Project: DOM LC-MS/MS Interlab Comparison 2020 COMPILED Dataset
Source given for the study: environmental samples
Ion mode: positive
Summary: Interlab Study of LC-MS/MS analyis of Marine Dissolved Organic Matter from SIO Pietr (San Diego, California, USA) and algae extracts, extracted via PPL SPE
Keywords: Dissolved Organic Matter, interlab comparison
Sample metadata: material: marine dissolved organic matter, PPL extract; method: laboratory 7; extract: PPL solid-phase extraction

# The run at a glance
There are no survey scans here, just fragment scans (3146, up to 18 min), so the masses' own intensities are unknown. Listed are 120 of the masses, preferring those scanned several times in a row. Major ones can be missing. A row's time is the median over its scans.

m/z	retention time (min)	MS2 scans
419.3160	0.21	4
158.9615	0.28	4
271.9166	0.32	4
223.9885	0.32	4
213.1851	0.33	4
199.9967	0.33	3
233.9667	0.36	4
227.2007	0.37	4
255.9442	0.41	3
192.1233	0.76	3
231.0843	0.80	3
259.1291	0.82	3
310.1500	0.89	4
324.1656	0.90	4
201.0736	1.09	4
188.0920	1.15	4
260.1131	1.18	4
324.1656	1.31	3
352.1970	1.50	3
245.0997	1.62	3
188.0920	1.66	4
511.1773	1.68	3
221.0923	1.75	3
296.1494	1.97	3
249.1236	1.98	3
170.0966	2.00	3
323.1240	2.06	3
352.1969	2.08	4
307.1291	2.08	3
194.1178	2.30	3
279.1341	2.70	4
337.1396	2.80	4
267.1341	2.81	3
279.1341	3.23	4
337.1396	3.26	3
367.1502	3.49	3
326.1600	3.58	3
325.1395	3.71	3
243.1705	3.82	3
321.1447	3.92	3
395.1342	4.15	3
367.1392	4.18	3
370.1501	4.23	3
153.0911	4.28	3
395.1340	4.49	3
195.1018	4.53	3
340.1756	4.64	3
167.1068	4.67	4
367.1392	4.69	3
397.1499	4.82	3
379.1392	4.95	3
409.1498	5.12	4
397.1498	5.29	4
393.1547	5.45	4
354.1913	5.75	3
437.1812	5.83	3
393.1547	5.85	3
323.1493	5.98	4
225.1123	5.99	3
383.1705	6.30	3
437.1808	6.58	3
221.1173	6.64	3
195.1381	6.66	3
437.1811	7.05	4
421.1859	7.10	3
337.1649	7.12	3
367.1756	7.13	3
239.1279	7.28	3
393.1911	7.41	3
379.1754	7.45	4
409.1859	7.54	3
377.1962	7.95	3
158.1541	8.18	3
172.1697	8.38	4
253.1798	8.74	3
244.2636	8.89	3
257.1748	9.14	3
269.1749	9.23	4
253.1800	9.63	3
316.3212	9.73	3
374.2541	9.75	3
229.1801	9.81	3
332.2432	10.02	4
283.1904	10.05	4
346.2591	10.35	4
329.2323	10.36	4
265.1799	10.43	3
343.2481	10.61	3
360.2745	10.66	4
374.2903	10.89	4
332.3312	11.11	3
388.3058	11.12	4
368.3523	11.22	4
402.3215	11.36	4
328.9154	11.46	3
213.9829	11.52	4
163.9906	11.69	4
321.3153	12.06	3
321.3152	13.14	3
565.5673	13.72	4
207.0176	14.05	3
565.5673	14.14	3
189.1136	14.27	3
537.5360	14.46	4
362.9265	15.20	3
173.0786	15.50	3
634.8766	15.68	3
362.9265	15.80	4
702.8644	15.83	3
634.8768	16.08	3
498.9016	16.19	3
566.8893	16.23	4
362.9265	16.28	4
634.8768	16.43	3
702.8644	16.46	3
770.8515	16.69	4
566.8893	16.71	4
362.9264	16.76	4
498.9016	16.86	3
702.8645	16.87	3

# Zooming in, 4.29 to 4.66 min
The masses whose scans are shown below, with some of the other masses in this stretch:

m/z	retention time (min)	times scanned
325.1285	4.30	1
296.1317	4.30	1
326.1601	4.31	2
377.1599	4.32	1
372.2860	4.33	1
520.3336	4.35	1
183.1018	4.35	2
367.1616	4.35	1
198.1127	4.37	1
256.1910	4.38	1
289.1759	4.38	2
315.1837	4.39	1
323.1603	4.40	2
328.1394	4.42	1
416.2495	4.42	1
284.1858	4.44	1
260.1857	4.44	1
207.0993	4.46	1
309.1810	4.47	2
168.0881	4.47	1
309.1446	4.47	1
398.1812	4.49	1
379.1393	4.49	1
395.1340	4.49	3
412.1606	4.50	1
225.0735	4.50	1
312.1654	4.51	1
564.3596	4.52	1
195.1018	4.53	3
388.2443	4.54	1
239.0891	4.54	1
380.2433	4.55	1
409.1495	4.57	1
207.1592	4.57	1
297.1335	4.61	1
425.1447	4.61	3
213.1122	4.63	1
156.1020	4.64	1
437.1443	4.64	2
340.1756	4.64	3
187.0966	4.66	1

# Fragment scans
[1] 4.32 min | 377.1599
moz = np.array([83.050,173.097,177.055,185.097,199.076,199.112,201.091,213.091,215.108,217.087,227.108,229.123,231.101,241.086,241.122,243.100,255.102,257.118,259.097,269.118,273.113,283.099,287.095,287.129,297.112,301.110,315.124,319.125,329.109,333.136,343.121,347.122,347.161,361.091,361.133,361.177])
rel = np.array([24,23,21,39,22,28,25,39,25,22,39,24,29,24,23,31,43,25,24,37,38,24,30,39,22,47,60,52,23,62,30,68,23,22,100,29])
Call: Reads as calcium adduct ion (CaC15H28N3O4Na+).

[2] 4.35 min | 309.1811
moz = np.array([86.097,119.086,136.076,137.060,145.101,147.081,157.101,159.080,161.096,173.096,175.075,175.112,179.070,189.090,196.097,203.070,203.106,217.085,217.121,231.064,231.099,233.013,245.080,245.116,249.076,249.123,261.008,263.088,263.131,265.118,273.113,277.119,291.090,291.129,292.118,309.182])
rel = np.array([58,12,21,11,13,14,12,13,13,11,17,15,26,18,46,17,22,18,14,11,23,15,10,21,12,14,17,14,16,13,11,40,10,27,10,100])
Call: The ion is C16H25N2O4+. This scan alone may not settle the call.

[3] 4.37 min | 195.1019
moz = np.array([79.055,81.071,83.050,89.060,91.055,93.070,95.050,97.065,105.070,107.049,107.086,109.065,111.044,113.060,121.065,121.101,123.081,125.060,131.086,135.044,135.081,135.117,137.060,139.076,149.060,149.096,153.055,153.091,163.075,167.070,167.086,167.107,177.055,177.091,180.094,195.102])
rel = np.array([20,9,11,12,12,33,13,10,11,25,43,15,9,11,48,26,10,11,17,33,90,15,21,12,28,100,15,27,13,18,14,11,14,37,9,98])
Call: The ion is C11H15O3+.
Assigned peaks: 79.055 = C6H7+; 81.071 = C6H9+; 83.050 = C5H7O+; 91.055 = C7H7+; 93.070 = C7H9+; 95.050 = C6H7O+; 97.065 = C6H9O+ (C5H6O2 lost); 105.070 = C8H9+ (C3H6O3 lost); 107.049 = C7H7O+ (C4H8O2 lost); 107.086 = C8H11+ (C3H4O3 lost); 109.065 = C7H9O+ (C4H6O2 lost); 111.044 = C6H7O2+ (C5H8O lost); 113.060 = C6H9O2+ (C5H6O lost); 121.065 = C8H9O+ (C3H6O2 lost); 121.101 = C9H13+ (C2H2O3 lost); 123.081 = C8H11O+ (C3H4O2 lost); 125.060 = C7H9O2+ (C4H6O lost); 131.086 = C10H11+ (CH2O2 + H2O lost); 135.044 = C8H7O2+ (C3H8O lost); 135.081 = C9H11O+ (C2H4O2 lost); 137.060 = C8H9O2+ (C3H6O lost); 139.076 = C8H11O2+ (C3H4O lost); 149.060 = C9H9O2+ (C2H6O lost); 149.096 = C10H13O+ (CH2O2 lost); 153.055 = C8H9O3+ (C3H6 lost); 153.091 = C9H13O2+ (C2H2O lost); 163.075 = C10H11O2+ (CH4O lost); 167.070 = C9H11O3+ (C2H4 lost); 167.107 = C10H15O2+ (CO lost); 177.091 = C11H13O2+ (H2O lost); 195.102 = C11H15O3+ (precursor)

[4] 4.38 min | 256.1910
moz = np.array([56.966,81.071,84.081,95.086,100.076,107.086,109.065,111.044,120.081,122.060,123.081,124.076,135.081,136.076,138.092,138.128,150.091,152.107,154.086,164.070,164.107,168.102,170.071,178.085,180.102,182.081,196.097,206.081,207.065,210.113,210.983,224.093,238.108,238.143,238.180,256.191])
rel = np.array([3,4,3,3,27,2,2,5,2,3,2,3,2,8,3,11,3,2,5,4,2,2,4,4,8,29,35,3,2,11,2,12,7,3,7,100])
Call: The ion is C14H26NO3+.

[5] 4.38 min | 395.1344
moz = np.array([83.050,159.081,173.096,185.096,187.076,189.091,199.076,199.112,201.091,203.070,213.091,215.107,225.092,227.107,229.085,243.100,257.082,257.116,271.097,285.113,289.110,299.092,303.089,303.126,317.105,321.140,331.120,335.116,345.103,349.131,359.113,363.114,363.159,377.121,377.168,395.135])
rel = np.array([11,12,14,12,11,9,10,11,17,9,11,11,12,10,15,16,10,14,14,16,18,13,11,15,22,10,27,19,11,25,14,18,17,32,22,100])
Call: C19H23O9+; most likely C19H22O9 as [M+H]+. No structure assigned. This scan alone may not settle the call.
Assigned peaks: 83.050 = C5H7O+; 159.081 = C11H11O+; 173.096 = C12H13O+; 185.096 = C13H13O+; 187.076 = C12H11O2+; 189.091 = C12H13O2+; 199.076 = C13H11O2+; 199.112 = C14H15O+; 201.091 = C13H13O2+; 203.070 = C12H11O3+; 213.091 = C14H13O2+; 215.107 = C14H15O2+; 225.092 = C15H13O2+; 227.107 = C15H15O2+; 257.082 = C15H13O4+; 271.097 = C16H15O4+; 285.113 = C17H17O4+; 299.092 = C17H15O5+; 331.120 = C18H19O6+ (CH2O2 + H2O lost); 359.113 = C19H19O7+ (2 H2O lost); 395.135 = C19H23O9+ (precursor)

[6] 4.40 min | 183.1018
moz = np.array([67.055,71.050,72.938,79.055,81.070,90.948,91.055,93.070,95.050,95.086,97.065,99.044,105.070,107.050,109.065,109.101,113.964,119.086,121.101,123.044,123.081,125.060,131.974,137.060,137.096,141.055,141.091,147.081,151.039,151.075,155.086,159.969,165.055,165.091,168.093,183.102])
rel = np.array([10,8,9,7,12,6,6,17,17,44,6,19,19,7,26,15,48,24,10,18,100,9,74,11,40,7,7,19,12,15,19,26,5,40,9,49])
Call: C10H15O3+; most likely C10H14O3 as [M+H]+. No structure assigned.
Assigned peaks: 67.055 = C5H7+; 71.050 = C4H7O+; 79.055 = C6H7+; 81.070 = C6H9+; 91.055 = C7H7+ (C3H8O3 lost); 93.070 = C7H9+ (C3H6O3 lost); 95.050 = C6H7O+ (C4H8O2 lost); 95.086 = C7H11+ (C3H4O3 lost); 97.065 = C6H9O+ (C4H6O2 lost); 99.044 = C5H7O2+ (C5H8O lost); 105.070 = C8H9+ (C2H6O3 lost); 107.050 = C7H7O+ (C3H8O2 lost); 109.065 = C7H9O+ (C3H6O2 lost); 109.101 = C8H13+ (C2H2O3 lost); 119.086 = C9H11+ (CH2O2 + H2O lost); 121.101 = C9H13+ (CH2O3 lost); 123.044 = C7H7O2+ (C3H8O lost); 123.081 = C8H11O+ (C2H4O2 lost); 125.060 = C7H9O2+ (C3H6O lost); 137.060 = C8H9O2+ (C2H6O lost); 137.096 = C9H13O+ (CH2O2 lost); 141.055 = C7H9O3+ (C3H6 lost); 141.091 = C8H13O2+ (C2H2O lost); 147.081 = C10H11O+ (2 H2O lost); 151.075 = C9H11O2+ (CH4O lost); 165.091 = C10H13O2+ (H2O lost); 183.102 = C10H15O3+ (precursor)

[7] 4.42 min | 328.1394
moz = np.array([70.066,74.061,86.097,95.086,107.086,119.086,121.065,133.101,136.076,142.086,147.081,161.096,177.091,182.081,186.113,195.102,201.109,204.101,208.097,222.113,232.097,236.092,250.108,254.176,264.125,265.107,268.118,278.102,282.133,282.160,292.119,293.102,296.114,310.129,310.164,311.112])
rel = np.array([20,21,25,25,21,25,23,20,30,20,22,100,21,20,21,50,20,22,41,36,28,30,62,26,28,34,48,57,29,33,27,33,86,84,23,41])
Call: C15H22NO7+; most likely C15H21NO7 as [M+H]+. No structure assigned.
Assigned peaks: 70.066 = C4H8N+; 74.061 = C3H8NO+; 86.097 = C5H12N+; 95.086 = C7H11+; 107.086 = C8H11+; 119.086 = C9H11+; 121.065 = C8H9O+; 133.101 = C10H13+; 136.076 = C8H10NO+; 142.086 = C7H12NO2+; 147.081 = C10H11O+; 161.096 = C11H13O+; 177.091 = C11H13O2+; 182.081 = C9H12NO3+; 186.113 = C9H16NO3+; 195.102 = C11H15O3+; 208.097 = C11H14NO3+; 222.113 = C12H16NO3+; 232.097 = C13H14NO3+; 236.092 = C12H14NO4+ (C3H8O3 lost); 250.108 = C13H16NO4+ (C2H6O3 lost); 264.125 = C14H18NO4+ (CH2O2 + H2O lost); 265.107 = C14H17O5+ (CH5NO2 lost); 268.118 = C13H18NO5+ (C2H4O2 lost); 278.102 = C14H16NO5+; 292.119 = C15H18NO5+ (2 H2O lost); 293.102 = C15H17O6+ (H2O + NH3 lost); 296.114 = C14H18NO6+ (CH4O lost)

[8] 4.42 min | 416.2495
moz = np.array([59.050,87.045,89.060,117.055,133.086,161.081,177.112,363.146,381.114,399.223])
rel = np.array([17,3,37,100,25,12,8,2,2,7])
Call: Tentatively COC(=O)COCCOCCOCCOCCOCCOCCOCCO or a related isomer (C17H34O10, [M+NH4]+). Likely class: Carboxylic acids and derivatives.
Ranked candidates for C17H34O10 [M+NH4]+: COC(=O)COCCOCCOCCOCCOCCOCCOCCO (38%); none of these (62%)
Assigned peaks: 59.050 = C3H7O+; 89.060 = C4H9O2+; 117.055 = C5H9O3+; 133.086 = C6H13O3+; 161.081 = C7H13O4+; 177.112 = C8H17O4+

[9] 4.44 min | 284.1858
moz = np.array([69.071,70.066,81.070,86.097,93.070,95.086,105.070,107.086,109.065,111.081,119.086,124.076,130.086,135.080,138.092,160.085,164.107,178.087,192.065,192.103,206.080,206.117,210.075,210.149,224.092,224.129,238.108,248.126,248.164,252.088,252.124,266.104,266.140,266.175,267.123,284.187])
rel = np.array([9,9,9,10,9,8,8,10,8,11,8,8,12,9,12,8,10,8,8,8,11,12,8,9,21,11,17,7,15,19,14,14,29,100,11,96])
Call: The ion is C15H26NO4+.

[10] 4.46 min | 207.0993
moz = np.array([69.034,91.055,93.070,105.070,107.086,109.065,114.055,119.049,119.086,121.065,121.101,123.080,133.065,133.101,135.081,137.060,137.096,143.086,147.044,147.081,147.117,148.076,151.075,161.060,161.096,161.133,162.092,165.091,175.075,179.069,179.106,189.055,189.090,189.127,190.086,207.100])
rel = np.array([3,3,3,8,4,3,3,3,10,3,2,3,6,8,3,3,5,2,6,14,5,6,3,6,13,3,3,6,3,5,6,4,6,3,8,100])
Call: C10H16NaO3+; most likely C10H16O3 as [M+Na]+. No structure assigned.
Assigned peaks: 69.034 = C4H5O+; 91.055 = C7H7+; 93.070 = C7H9+; 105.070 = C8H9+; 107.086 = C8H11+; 109.065 = C7H9O+ (C3H7NaO2 lost); 119.049 = C8H7O+; 119.086 = C9H11+; 121.065 = C8H9O+; 121.101 = C9H13+ (CH3NaO3 lost); 123.080 = C8H11O+ (C2H5NaO2 lost); 133.065 = C9H9O+; 133.101 = C10H13+; 135.081 = C9H11O+; 137.060 = C8H9O2+; 137.096 = C9H13O+ (CH3NaO2 lost); 147.081 = C10H11O+; 151.075 = C9H11O2+; 165.091 = C10H13O2+; 179.069 = C8H12NaO3+ (C2H4 lost); 207.100 = C10H16NaO3+ (precursor)

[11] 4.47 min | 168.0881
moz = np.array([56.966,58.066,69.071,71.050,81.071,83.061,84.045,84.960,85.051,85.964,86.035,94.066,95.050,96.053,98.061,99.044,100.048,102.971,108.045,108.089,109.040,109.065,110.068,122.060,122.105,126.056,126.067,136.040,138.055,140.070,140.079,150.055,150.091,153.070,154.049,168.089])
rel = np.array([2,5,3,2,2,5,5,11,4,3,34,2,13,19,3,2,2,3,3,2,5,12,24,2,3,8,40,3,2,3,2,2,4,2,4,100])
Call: C6H10N5O+; most likely C6H9N5O as [M+H]+. No structure assigned.
Assigned peaks: 58.066 = C3H8N+; 83.061 = C4H7N2+ (C2H3N3O lost); 84.045 = C4H6NO+ (C2H4N4 lost); 109.040 = C5H5N2O+ (CH5N3 lost); 126.067 = C5H8N3O+ (CH2N2 lost); 168.089 = C6H10N5O+ (precursor)

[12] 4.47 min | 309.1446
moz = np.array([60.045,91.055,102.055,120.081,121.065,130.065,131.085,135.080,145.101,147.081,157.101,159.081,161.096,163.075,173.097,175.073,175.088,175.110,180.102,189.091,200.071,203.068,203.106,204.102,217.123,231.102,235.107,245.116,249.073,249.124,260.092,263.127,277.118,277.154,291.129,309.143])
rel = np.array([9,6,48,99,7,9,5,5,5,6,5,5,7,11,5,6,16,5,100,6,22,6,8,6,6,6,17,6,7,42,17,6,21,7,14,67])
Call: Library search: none. Candidate ion formulas, none certain: C15H21N2O5+, score 0.61. The first would be C15H20N2O5 as [M+H]+. If C15H21N2O5+: assigned ions: 260.092 C14H14NO4+, 249.124 C13H17N2O3+, 231.102 C14H15O3+, 217.123 C14H17O2+, 204.102 C12H14NO2+, 200.071 C12H10NO2+, 180.102 C10H14NO2+, 175.088 C10H11N2O+, 173.097 C12H13O+, 163.075 C10H11O2+, 161.096 C11H13O+, 159.081 C11H11O+, 157.101 C12H13+, 147.081 C10H11O+, 145.101 C11H13+, 135.080 C9H11O+, 131.085 C10H11+, 130.065 C9H8N+, 121.065 C8H9O+, 120.081 C8H10N+, 102.055 C4H8NO2+, 91.055 C7H7+, 60.045 C2H6NO+. Precursor loses CH4O to 277.118, C2H4O2 to 249.124, C5H7NO3 to 180.102.

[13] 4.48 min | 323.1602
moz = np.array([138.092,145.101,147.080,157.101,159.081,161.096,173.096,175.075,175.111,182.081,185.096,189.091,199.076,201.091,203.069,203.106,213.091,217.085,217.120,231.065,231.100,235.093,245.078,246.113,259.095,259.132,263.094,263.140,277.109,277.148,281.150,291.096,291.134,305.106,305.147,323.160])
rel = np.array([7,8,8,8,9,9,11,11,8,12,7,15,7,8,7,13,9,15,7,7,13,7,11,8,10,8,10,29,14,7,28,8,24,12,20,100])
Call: Tentative composition C16H23N2O5+.
Assigned peaks: 138.092 = C8H12NO+; 145.101 = C11H13+; 147.080 = C10H11O+; 157.101 = C12H13+; 159.081 = C11H11O+; 161.096 = C11H13O+; 173.096 = C12H13O+; 175.075 = C11H11O2+; 182.081 = C9H12NO3+; 185.096 = C13H13O+; 189.091 = C12H13O2+; 199.076 = C13H11O2+; 213.091 = C14H13O2+; 246.113 = C14H16NO3+ (C2H7NO2 lost); 263.140 = C14H19N2O3+ (C2H4O2 lost); 277.109 = C15H17O5+ (CH6N2 lost); 281.150 = C14H21N2O4+ (C2H2O lost); 323.160 = C16H23N2O5+ (precursor)

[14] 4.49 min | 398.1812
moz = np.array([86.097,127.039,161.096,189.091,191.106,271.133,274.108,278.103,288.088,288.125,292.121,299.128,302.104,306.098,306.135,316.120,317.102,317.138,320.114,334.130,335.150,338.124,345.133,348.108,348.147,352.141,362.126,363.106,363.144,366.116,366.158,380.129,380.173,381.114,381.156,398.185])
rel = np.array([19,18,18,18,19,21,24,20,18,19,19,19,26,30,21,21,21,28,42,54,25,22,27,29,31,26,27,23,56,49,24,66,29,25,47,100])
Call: Tentative composition C19H28NO8+.

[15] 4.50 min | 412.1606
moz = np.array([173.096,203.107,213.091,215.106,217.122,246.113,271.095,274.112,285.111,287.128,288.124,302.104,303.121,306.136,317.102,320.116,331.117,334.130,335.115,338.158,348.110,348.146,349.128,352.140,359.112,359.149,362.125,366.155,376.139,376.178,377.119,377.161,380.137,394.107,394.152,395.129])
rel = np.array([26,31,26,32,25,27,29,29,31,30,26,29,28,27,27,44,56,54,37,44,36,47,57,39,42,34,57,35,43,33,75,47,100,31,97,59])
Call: Comes out with scan 5, and together they fit one molecule, C19H22O9, as [M+H]+ there and [M+NH4]+ here. The ion is then C19H26NO9+.

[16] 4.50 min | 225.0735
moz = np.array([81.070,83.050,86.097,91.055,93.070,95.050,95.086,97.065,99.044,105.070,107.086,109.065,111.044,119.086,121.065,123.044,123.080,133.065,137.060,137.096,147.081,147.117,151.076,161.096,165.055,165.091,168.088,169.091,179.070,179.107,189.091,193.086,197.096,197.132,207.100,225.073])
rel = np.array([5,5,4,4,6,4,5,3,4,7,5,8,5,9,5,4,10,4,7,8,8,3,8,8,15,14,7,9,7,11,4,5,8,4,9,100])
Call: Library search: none. No confident formula. Fragments with one fitting formula: 111.044 C6H7O2+, 109.065 C7H9O+, 99.044 C5H7O2+, 97.065 C6H9O+, 95.086 C7H11+, 95.050 C6H7O+, 93.070 C7H9+, 83.050 C5H7O+, 81.070 C6H9+.

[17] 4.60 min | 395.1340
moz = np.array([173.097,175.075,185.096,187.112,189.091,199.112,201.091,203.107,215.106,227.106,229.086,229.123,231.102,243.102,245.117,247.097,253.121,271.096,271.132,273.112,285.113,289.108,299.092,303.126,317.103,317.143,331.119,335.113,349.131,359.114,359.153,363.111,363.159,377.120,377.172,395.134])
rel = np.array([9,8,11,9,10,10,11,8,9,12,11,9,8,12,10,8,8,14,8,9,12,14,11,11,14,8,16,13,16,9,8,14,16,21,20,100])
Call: C19H23O9+; most likely C19H22O9 as [M+H]+. No structure assigned.
Ranked candidates for C19H22O9 [M+H]+: Podolactone B, CC(O)(CO)C1OC(=O)C=C2C3(C)C4OC4C(O)C4(C)C(=O)OC(C43)C3OC231 (8%); C=C1C(O)C2(O)OCC34C(CC(C)(C5OC(=O)C=C5C)C23)OC(=O)C(O)C14O (4%); CC1=CC(=O)C(O)C2(C)C1CC1OC(=O)C(O)C34OC3C(O)C3(O)OCC14C32 (3%); none of these (85%)
Assigned peaks: 173.097 = C12H13O+; 175.075 = C11H11O2+; 185.096 = C13H13O+; 187.112 = C13H15O+; 189.091 = C12H13O2+; 199.112 = C14H15O+; 201.091 = C13H13O2+; 203.107 = C13H15O2+; 229.086 = C14H13O3+; 229.123 = C15H17O2+; 231.102 = C14H15O3+; 243.102 = C15H15O3+; 245.117 = C15H17O3+; 247.097 = C14H15O4+; 271.096 = C16H15O4+; 273.112 = C16H17O4+; 285.113 = C17H17O4+; 289.108 = C16H17O5+; 299.092 = C17H15O5+; 317.103 = C17H17O6+ (C2H6O3 lost); 331.119 = C18H19O6+ (CH2O2 + H2O lost); 335.113 = C17H19O7+ (C2H4O2 lost); 359.114 = C19H19O7+ (2 H2O lost); 395.134 = C19H23O9+ (precursor)

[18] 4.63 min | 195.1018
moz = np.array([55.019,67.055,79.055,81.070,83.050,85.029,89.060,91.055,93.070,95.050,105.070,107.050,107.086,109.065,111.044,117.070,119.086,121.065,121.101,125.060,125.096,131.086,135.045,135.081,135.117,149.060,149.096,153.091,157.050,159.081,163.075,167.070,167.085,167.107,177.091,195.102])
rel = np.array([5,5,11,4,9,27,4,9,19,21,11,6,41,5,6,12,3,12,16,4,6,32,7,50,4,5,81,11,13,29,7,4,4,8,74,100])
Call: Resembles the [M+H]+ spectrum of Terrecyclic Acid (C=C1C(=O)CC2C3CCC(C(=O)O)C12CC3(C)C, m/z 249.1485); the precursor differs by -C4H6. Ion C11H15O3+, neutral C11H14O3. The scaffold is a hypothesis.
Assigned peaks: 55.019 = C3H3O+; 67.055 = C5H7+; 79.055 = C6H7+; 81.070 = C6H9+; 91.055 = C7H7+; 93.070 = C7H9+; 105.070 = C8H9+ (C3H6O3 lost); 107.050 = C7H7O+ (C4H8O2 lost); 107.086 = C8H11+ (C3H4O3 lost); 109.065 = C7H9O+ (C4H6O2 lost); 111.044 = C6H7O2+ (C5H8O lost); 117.070 = C9H9+ (C2H6O3 lost); 119.086 = C9H11+ (C2H4O3 lost); 121.065 = C8H9O+ (C3H6O2 lost); 121.101 = C9H13+ (C2H2O3 lost); 131.086 = C10H11+ (CH2O2 + H2O lost); 135.081 = C9H11O+ (C2H4O2 lost); 149.096 = C10H13O+ (CH2O2 lost); 153.091 = C9H13O2+ (C2H2O lost); 159.081 = C11H11O+ (2 H2O lost); 167.107 = C10H15O2+ (CO lost); 177.091 = C11H13O2+ (H2O lost); 195.102 = C11H15O3+ (precursor)

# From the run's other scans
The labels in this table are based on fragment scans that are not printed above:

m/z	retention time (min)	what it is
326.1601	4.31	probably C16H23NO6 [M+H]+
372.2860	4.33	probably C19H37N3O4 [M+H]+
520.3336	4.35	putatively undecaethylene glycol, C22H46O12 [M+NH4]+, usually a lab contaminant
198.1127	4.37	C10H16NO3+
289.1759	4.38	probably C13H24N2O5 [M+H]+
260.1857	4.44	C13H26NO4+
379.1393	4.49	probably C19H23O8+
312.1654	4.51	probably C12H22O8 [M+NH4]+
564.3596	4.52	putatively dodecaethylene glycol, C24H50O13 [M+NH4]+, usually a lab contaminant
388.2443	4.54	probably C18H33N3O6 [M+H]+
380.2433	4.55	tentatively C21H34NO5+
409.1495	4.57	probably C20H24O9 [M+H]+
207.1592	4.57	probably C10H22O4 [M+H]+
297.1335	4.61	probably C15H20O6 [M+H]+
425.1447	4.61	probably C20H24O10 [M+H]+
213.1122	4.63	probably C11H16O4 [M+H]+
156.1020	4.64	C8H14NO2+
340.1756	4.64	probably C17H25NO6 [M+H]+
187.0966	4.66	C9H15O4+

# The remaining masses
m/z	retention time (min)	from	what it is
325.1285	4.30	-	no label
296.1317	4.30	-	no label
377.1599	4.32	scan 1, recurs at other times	probably a calcium adduct ion (perhaps background, or a peak's tail)
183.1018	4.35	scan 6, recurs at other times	probably C10H14O3 [M+H]+ (perhaps background, or a peak's tail)
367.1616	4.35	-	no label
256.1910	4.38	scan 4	probably C14H26NO3+
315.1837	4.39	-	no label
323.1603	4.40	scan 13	tentatively C16H23N2O5+
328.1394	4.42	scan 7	probably C15H21NO7 [M+H]+
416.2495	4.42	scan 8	tentatively COC(=O)COCCOCCOCCOCCOCCOCCOCCO or an isomer, C17H34O10 [M+NH4]+, usually a lab contaminant
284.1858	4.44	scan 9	probably C15H26NO4+
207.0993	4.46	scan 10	probably C10H16O3 [M+Na]+
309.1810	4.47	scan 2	probably C16H25N2O4+
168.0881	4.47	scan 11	probably C6H9N5O [M+H]+
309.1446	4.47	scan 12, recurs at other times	no label (perhaps background, or a peak's tail)
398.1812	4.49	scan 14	tentatively C19H28NO8+
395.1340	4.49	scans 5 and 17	probably C19H22O9 [M+H]+
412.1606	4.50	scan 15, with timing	probably [M+NH4]+ of the molecule that gives 395.1340 (C19H22O9)
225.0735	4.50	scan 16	no label
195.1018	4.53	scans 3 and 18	probably C11H14O3 [M+H]+
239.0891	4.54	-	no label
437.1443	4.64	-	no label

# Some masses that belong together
- At 4.49 min, 2 masses probably come from one molecule, C19H22O9: 395.1340 [M+H]+ and 412.1606 [M+NH4]+.